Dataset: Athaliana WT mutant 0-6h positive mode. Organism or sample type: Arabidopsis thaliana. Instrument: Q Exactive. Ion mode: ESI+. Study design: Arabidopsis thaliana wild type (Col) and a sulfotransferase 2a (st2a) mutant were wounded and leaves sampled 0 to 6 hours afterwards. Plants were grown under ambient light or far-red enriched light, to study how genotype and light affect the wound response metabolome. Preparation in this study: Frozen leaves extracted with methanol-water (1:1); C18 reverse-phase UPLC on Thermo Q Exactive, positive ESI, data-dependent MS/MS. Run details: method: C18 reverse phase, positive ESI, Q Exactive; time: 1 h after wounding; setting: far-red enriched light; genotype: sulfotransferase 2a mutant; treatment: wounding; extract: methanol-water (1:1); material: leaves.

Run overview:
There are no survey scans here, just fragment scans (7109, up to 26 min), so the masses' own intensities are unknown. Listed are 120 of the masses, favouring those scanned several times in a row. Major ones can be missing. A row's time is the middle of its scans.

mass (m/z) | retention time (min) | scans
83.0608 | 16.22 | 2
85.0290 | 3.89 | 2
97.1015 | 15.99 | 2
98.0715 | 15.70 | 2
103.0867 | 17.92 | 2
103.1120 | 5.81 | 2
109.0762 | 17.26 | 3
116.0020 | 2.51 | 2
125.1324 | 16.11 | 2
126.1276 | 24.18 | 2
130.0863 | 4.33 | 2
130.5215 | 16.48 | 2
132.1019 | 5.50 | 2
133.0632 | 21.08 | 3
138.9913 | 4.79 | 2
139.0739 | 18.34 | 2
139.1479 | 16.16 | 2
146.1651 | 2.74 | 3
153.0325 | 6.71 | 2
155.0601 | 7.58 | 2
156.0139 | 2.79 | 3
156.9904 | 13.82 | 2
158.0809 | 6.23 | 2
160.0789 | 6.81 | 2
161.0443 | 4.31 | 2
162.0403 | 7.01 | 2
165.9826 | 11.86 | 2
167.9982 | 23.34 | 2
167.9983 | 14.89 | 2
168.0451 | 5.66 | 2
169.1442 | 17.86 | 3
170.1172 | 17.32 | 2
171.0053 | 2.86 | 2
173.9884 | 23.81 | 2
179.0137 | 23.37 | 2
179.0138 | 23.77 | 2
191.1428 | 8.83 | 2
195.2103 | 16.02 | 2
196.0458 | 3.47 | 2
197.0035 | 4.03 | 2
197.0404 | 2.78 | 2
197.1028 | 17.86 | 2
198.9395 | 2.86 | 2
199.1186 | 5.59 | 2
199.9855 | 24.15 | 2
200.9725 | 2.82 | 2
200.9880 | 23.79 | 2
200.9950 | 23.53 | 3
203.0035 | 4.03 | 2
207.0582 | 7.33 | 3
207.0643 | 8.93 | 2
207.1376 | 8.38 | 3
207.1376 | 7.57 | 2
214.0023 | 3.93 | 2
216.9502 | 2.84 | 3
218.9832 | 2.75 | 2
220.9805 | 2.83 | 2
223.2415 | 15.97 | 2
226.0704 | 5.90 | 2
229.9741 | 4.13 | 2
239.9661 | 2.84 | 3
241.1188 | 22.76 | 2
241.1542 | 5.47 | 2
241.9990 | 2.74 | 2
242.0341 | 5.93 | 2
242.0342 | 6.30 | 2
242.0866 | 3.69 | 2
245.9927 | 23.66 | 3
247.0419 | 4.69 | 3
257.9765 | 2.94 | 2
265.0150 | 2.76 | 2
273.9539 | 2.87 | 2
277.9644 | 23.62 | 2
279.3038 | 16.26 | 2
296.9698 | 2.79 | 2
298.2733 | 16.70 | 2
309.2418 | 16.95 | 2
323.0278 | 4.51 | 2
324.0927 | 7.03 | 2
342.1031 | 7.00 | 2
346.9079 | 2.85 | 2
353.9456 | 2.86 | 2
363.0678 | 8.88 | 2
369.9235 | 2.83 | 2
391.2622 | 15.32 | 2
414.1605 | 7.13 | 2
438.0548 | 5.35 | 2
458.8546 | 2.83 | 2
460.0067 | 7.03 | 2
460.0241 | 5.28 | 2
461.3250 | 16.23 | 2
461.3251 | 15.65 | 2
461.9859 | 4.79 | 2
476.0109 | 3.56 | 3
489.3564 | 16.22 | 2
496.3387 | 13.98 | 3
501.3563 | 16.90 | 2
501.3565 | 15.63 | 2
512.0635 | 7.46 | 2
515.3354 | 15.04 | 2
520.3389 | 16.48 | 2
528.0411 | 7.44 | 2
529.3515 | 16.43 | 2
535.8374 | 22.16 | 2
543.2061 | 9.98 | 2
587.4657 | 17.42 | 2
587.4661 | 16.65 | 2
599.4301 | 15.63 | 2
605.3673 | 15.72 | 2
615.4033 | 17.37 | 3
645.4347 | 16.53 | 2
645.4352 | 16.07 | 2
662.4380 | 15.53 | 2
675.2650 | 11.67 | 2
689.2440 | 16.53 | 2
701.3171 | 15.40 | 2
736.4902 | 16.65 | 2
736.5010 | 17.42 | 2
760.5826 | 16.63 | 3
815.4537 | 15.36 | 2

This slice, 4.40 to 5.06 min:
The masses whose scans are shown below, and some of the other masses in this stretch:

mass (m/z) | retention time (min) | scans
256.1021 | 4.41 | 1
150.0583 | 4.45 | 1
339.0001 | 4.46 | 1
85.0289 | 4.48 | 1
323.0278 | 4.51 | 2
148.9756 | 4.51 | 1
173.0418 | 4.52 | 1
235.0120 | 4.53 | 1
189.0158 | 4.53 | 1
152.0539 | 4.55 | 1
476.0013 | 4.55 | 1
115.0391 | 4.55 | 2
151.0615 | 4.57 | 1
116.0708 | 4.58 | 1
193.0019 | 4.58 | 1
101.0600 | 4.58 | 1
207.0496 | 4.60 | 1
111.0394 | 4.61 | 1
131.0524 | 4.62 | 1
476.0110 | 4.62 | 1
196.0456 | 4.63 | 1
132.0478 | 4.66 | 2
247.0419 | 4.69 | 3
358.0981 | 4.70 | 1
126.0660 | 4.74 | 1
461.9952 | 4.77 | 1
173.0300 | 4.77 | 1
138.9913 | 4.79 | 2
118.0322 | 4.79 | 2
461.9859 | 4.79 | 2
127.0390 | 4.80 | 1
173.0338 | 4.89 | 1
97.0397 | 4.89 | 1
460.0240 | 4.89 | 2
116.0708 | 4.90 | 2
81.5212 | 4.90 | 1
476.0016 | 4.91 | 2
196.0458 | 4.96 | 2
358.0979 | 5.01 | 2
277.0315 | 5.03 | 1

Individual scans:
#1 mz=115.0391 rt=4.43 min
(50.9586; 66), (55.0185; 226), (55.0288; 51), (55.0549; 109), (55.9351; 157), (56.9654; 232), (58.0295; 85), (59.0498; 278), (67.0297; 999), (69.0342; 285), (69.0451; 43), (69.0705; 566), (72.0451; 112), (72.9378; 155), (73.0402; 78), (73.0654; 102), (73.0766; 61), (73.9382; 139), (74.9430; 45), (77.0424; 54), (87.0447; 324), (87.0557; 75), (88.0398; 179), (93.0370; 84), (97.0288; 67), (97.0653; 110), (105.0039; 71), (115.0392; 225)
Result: C5H7O3+; most likely C5H6O3 as [M+H]+. No structure assigned. Some main peaks are unassigned, so the spectrum may be mixed.

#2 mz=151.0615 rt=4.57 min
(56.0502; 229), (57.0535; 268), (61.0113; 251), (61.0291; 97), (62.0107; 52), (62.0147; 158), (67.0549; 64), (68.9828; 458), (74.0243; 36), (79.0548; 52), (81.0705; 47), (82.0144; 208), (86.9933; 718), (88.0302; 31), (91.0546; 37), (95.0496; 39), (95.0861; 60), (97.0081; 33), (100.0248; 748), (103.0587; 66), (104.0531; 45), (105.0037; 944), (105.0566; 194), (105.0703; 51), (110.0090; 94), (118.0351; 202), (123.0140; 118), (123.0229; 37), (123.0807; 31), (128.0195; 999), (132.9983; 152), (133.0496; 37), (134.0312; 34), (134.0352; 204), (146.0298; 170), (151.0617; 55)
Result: Best ion formula, uncertain: C5H12NO2S+. What was isolated is the M+1 isotope of that ion.

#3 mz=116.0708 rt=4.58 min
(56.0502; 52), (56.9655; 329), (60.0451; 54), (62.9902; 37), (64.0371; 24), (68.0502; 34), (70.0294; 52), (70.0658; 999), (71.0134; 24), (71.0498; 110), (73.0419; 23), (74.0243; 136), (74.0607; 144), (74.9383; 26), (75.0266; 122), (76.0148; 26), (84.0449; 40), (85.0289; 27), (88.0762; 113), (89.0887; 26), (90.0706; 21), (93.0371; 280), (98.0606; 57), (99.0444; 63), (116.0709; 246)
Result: C5H10NO2+; most likely C5H9NO2 as [M+H]+. No structure assigned.
Ranked candidates for C5H9NO2 [M+H]+: Allylglycine, C=CCC(N)C(=O)O: 0.11 | Proline, O=C(O)C1CCCN1: 0.08 | 3-amino-5-methyloxolan-2-one, CC1CC(N)C(=O)O1: 0.04 | none of these: 0.77
Peak formulas, by exact mass: 116.0709 = C5H10NO2+ precursor | 99.0444 = C5H7O2+ (NH3 lost) | 98.0606 = C5H8NO+ (H2O lost) | 88.0762 = C4H10NO+ (CO lost) | 74.0607 = C3H8NO+ (C2H2O lost) | 74.0243 = C2H4NO2+ (C3H6 lost) | 71.0498 = C4H7O+ (CH3NO lost) | 70.0658 = C4H8N+ (CH2O2 lost) | 70.0294 = C3H4NO+ (C2H6O lost) | 60.0451 = C2H6NO+ (C3H4O lost) | 56.0502 = C3H6N+ (C2H4O2 lost)

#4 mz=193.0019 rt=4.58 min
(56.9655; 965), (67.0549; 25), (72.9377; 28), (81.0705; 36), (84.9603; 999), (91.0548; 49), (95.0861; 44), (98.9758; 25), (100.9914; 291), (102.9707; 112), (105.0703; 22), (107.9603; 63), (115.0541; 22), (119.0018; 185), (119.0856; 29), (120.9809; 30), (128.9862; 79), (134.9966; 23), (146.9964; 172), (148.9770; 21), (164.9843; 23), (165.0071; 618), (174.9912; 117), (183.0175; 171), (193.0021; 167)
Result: Likely calcium adduct ion: CaC4H9O6+.

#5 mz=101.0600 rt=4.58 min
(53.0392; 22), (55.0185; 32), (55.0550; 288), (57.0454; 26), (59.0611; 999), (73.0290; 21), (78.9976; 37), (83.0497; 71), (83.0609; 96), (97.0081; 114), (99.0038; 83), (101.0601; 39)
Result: Best ion formula, uncertain: C5H9O2+. This spectrum alone may not be enough to confirm it. Some main peaks are unassigned, so the spectrum may be mixed.

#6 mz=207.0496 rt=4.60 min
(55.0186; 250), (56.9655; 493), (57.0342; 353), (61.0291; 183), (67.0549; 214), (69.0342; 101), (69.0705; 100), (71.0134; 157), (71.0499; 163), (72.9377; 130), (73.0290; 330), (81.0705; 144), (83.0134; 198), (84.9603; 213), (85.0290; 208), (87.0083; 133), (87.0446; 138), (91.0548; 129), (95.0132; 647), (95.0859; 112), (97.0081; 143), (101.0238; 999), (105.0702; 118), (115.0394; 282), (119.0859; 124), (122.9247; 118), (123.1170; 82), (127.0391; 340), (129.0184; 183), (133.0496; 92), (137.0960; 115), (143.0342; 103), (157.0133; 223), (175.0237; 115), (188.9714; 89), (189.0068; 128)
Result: The ion is C7H11O7+.
Peak formulas, by exact mass: 175.0237 = C6H7O6+ (CH4O lost) | 157.0133 = C6H5O5+ | 143.0342 = C6H7O4+ (CH2O2 + H2O lost) | 133.0496 = C5H9O4+ (C2H2O3 lost) | 129.0184 = C5H5O4+ (C2H6O3 lost) | 127.0391 = C6H7O3+ (CH4O4 lost) | 115.0394 = C5H7O3+ (C2H4O4 lost) | 101.0238 = C4H5O3+ | 95.0132 = C5H3O2+ | 87.0446 = C4H7O2+ | 87.0083 = C3H3O3+ | 85.0290 = C4H5O2+ | 83.0134 = C4H3O2+ | 73.0290 = C3H5O2+ | 71.0499 = C4H7O+ | 71.0134 = C3H3O2+ | 69.0342 = C4H5O+ | 67.0549 = C5H7+ | 61.0291 = C2H5O2+ | 57.0342 = C3H5O+ | 55.0186 = C3H3O+

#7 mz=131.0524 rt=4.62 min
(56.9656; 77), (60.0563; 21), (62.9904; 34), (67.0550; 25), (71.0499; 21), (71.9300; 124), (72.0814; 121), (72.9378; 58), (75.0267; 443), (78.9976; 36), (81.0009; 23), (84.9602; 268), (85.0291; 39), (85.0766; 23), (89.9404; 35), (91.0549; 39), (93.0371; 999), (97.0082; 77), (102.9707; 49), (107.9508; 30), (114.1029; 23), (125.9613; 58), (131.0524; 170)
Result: Best ion formula, uncertain: C6H11OS+. This spectrum alone may not be enough to confirm it.
Peak formulas, by exact mass: 131.0524 = C6H11OS+ precursor | 93.0371 = C3H9OS+ (C3H2 lost) | 75.0267 = C3H7S+ (C3H4O lost)

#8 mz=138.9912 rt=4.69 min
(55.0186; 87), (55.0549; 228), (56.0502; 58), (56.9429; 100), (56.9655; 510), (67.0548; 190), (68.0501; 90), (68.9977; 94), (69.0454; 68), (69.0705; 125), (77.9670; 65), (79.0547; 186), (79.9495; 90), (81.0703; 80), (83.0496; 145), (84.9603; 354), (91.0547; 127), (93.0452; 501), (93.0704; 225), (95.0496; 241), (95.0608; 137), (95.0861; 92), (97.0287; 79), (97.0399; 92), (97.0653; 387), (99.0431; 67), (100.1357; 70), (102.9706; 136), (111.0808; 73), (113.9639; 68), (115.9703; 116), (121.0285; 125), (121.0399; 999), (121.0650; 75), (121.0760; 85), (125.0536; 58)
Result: Neutral losses: 2 H2O to 102.9706, 3 H2O to 84.9603.

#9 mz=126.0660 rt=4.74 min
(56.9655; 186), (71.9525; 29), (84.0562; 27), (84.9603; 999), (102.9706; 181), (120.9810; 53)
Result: Best ion formula, uncertain: C5H8N3O+. This ion alone may not settle the call. Some main peaks are unassigned, so the spectrum may be mixed.

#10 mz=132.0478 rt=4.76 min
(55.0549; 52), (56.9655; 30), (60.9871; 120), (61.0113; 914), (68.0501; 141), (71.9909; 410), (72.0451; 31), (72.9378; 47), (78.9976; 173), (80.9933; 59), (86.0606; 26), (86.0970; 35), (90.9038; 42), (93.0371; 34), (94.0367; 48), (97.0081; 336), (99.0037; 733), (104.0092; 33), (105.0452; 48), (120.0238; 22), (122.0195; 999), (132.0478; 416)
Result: Best ion formula, uncertain: C5H10NOS+.

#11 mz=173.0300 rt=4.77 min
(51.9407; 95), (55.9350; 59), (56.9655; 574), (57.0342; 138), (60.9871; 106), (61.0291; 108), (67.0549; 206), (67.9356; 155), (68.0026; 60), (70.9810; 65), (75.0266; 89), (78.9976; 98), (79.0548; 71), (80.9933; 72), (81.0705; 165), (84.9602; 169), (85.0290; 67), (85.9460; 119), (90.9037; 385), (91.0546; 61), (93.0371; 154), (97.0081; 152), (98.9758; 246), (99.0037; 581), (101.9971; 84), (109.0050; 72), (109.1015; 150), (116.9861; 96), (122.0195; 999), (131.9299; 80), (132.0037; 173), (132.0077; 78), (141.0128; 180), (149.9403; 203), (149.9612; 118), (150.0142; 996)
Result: Not annotated.

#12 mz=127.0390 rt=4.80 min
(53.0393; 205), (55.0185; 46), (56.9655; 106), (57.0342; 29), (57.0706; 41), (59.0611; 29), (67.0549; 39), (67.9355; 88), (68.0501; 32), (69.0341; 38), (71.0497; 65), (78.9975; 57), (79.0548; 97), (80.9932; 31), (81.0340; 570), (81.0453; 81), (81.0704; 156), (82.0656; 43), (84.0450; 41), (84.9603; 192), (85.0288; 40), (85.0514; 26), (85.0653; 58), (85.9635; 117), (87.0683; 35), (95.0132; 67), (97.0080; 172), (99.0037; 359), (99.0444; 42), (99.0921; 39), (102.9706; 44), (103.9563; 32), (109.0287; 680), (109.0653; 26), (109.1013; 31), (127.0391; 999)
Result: The ion is C6H7O3+.
Peak formulas, by exact mass: 127.0391 = C6H7O3+ precursor | 109.0287 = C6H5O2+ (H2O lost) | 99.0444 = C5H7O2+ (CO lost) | 95.0132 = C5H3O2+ (CH4O lost) | 85.0288 = C4H5O2+ (C2H2O lost) | 81.0340 = C5H5O+ (CH2O2 lost) | 71.0497 = C4H7O+ (C2O2 lost) | 69.0341 = C4H5O+ (C2H2O2 lost) | 57.0342 = C3H5O+ (C3H2O2 lost) | 55.0185 = C3H3O+ (C3H4O2 lost) | 53.0393 = C4H5+ (C2H2O3 lost)

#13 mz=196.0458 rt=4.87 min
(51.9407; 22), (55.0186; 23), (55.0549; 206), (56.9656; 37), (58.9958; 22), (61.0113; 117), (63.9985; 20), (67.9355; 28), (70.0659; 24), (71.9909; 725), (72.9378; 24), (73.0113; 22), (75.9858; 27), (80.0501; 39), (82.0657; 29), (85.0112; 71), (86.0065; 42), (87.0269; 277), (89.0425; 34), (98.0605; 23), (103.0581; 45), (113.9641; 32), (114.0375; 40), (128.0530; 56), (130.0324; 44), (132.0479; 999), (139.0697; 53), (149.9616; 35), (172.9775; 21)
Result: The ion is C6H14NO2S2+.
Peak formulas, by exact mass: 132.0479 = C5H10NOS+ (CH4OS lost) | 130.0324 = C5H8NOS+ | 128.0530 = C6H10NS+ | 114.0375 = C5H8NS+ | 103.0581 = C5H11S+ (CH3NO2S lost) | 87.0269 = C4H7S+ | 86.0065 = C3H4NS+ | 85.0112 = C4H5S+ | 71.9909 = C2H2NS+ | 61.0113 = C2H5S+ | 55.0549 = C4H7+

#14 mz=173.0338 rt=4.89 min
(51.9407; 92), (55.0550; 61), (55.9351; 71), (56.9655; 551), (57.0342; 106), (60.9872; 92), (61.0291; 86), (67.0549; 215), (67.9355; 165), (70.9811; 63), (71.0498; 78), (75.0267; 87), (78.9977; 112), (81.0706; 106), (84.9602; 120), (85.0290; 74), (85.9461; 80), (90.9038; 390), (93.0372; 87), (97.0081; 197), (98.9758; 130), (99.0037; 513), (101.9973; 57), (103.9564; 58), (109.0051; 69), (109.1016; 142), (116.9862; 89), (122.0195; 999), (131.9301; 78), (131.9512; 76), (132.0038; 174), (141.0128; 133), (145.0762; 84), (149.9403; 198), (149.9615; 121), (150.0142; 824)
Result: Small ions: 61.0291 C2H5O2+, 57.0342 C3H5O+.

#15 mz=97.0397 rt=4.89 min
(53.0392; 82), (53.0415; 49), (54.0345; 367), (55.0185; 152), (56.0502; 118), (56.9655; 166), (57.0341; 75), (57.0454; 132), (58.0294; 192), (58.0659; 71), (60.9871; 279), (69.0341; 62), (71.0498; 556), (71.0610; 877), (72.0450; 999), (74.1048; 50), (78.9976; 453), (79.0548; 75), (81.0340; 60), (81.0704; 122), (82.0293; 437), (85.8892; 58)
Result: Best ion formula, uncertain: C4H5N2O+. Some main peaks are unassigned, so the spectrum may be mixed.

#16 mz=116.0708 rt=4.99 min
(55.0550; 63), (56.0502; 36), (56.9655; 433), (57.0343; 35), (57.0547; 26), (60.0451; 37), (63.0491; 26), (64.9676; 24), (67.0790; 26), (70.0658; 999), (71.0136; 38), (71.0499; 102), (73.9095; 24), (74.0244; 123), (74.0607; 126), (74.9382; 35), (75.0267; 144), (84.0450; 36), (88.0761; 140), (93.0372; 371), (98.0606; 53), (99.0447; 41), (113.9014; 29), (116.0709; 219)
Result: C5H10NO2+; most likely C5H9NO2 as [M+H]+. No structure assigned.
Ranked candidates for C5H9NO2 [M+H]+: Allylglycine, C=CCC(N)C(=O)O: 0.11 | Proline, O=C(O)C1CCCN1: 0.08 | 3-amino-5-methyloxolan-2-one, CC1CC(N)C(=O)O1: 0.04 | none of these: 0.77
Peak formulas, by exact mass: 116.0709 = C5H10NO2+ precursor | 99.0447 = C5H7O2+ (NH3 lost) | 98.0606 = C5H8NO+ (H2O lost) | 88.0761 = C4H10NO+ (CO lost) | 74.0607 = C3H8NO+ (C2H2O lost) | 74.0244 = C2H4NO2+ (C3H6 lost) | 71.0499 = C4H7O+ (CH3NO lost) | 70.0658 = C4H8N+ (CH2O2 lost) | 55.0550 = C4H7+ (CH3NO2 lost)

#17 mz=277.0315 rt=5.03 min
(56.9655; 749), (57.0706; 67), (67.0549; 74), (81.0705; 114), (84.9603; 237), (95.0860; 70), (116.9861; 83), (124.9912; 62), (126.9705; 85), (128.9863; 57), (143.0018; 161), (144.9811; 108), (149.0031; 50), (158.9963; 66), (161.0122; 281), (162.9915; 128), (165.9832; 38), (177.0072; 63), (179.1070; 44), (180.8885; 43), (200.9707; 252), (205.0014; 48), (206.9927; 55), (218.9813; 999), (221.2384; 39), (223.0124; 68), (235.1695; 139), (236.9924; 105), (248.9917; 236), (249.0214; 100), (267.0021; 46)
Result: Small ions: 67.0549 C5H7+, 57.0706 C4H9+.

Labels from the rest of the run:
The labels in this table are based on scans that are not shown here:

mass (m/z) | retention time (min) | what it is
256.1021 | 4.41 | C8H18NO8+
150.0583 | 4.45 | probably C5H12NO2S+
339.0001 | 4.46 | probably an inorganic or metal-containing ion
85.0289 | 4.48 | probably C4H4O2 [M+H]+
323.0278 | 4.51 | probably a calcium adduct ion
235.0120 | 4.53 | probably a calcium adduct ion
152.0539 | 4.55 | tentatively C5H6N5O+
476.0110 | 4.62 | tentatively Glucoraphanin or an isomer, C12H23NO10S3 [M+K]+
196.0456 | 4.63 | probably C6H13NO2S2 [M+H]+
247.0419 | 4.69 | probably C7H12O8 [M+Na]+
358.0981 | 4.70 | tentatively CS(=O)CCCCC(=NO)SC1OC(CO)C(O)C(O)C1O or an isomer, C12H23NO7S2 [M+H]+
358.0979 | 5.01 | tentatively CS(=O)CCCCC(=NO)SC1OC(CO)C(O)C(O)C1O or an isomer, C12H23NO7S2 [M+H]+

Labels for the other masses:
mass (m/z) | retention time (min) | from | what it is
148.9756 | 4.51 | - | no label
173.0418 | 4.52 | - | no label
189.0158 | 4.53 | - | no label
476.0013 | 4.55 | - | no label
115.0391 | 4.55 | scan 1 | probably C5H6O3 [M+H]+ (the spectrum may be mixed)
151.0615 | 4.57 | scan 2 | perhaps an isotope peak of C5H12NO2S+
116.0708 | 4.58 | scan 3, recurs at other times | probably C5H9NO2 [M+H]+ (perhaps background, or a peak's tail)
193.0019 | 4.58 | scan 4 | probably a calcium adduct ion
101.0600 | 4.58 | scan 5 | tentatively C5H9O2+ (the spectrum may be mixed)
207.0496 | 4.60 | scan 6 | C7H11O7+
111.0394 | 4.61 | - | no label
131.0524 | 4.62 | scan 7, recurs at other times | tentatively C6H11OS+ (perhaps background, or a peak's tail)
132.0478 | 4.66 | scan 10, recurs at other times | tentatively C5H10NOS+ (perhaps background, or a peak's tail)
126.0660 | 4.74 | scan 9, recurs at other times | tentatively C5H8N3O+ (the spectrum may be mixed) (perhaps background, or a peak's tail)
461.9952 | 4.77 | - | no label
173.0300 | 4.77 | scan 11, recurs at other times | no label (perhaps background, or a peak's tail)
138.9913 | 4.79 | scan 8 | no label
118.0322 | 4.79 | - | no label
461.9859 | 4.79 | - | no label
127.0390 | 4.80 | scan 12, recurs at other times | C6H7O3+ (perhaps background, or a peak's tail)
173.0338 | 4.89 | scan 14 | no label
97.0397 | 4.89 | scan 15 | tentatively C4H5N2O+ (the spectrum may be mixed)
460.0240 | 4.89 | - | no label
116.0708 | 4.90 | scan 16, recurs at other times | probably C5H9NO2 [M+H]+ (perhaps background, or a peak's tail)
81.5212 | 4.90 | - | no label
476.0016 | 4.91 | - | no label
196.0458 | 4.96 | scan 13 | C6H14NO2S2+
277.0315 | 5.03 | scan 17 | no label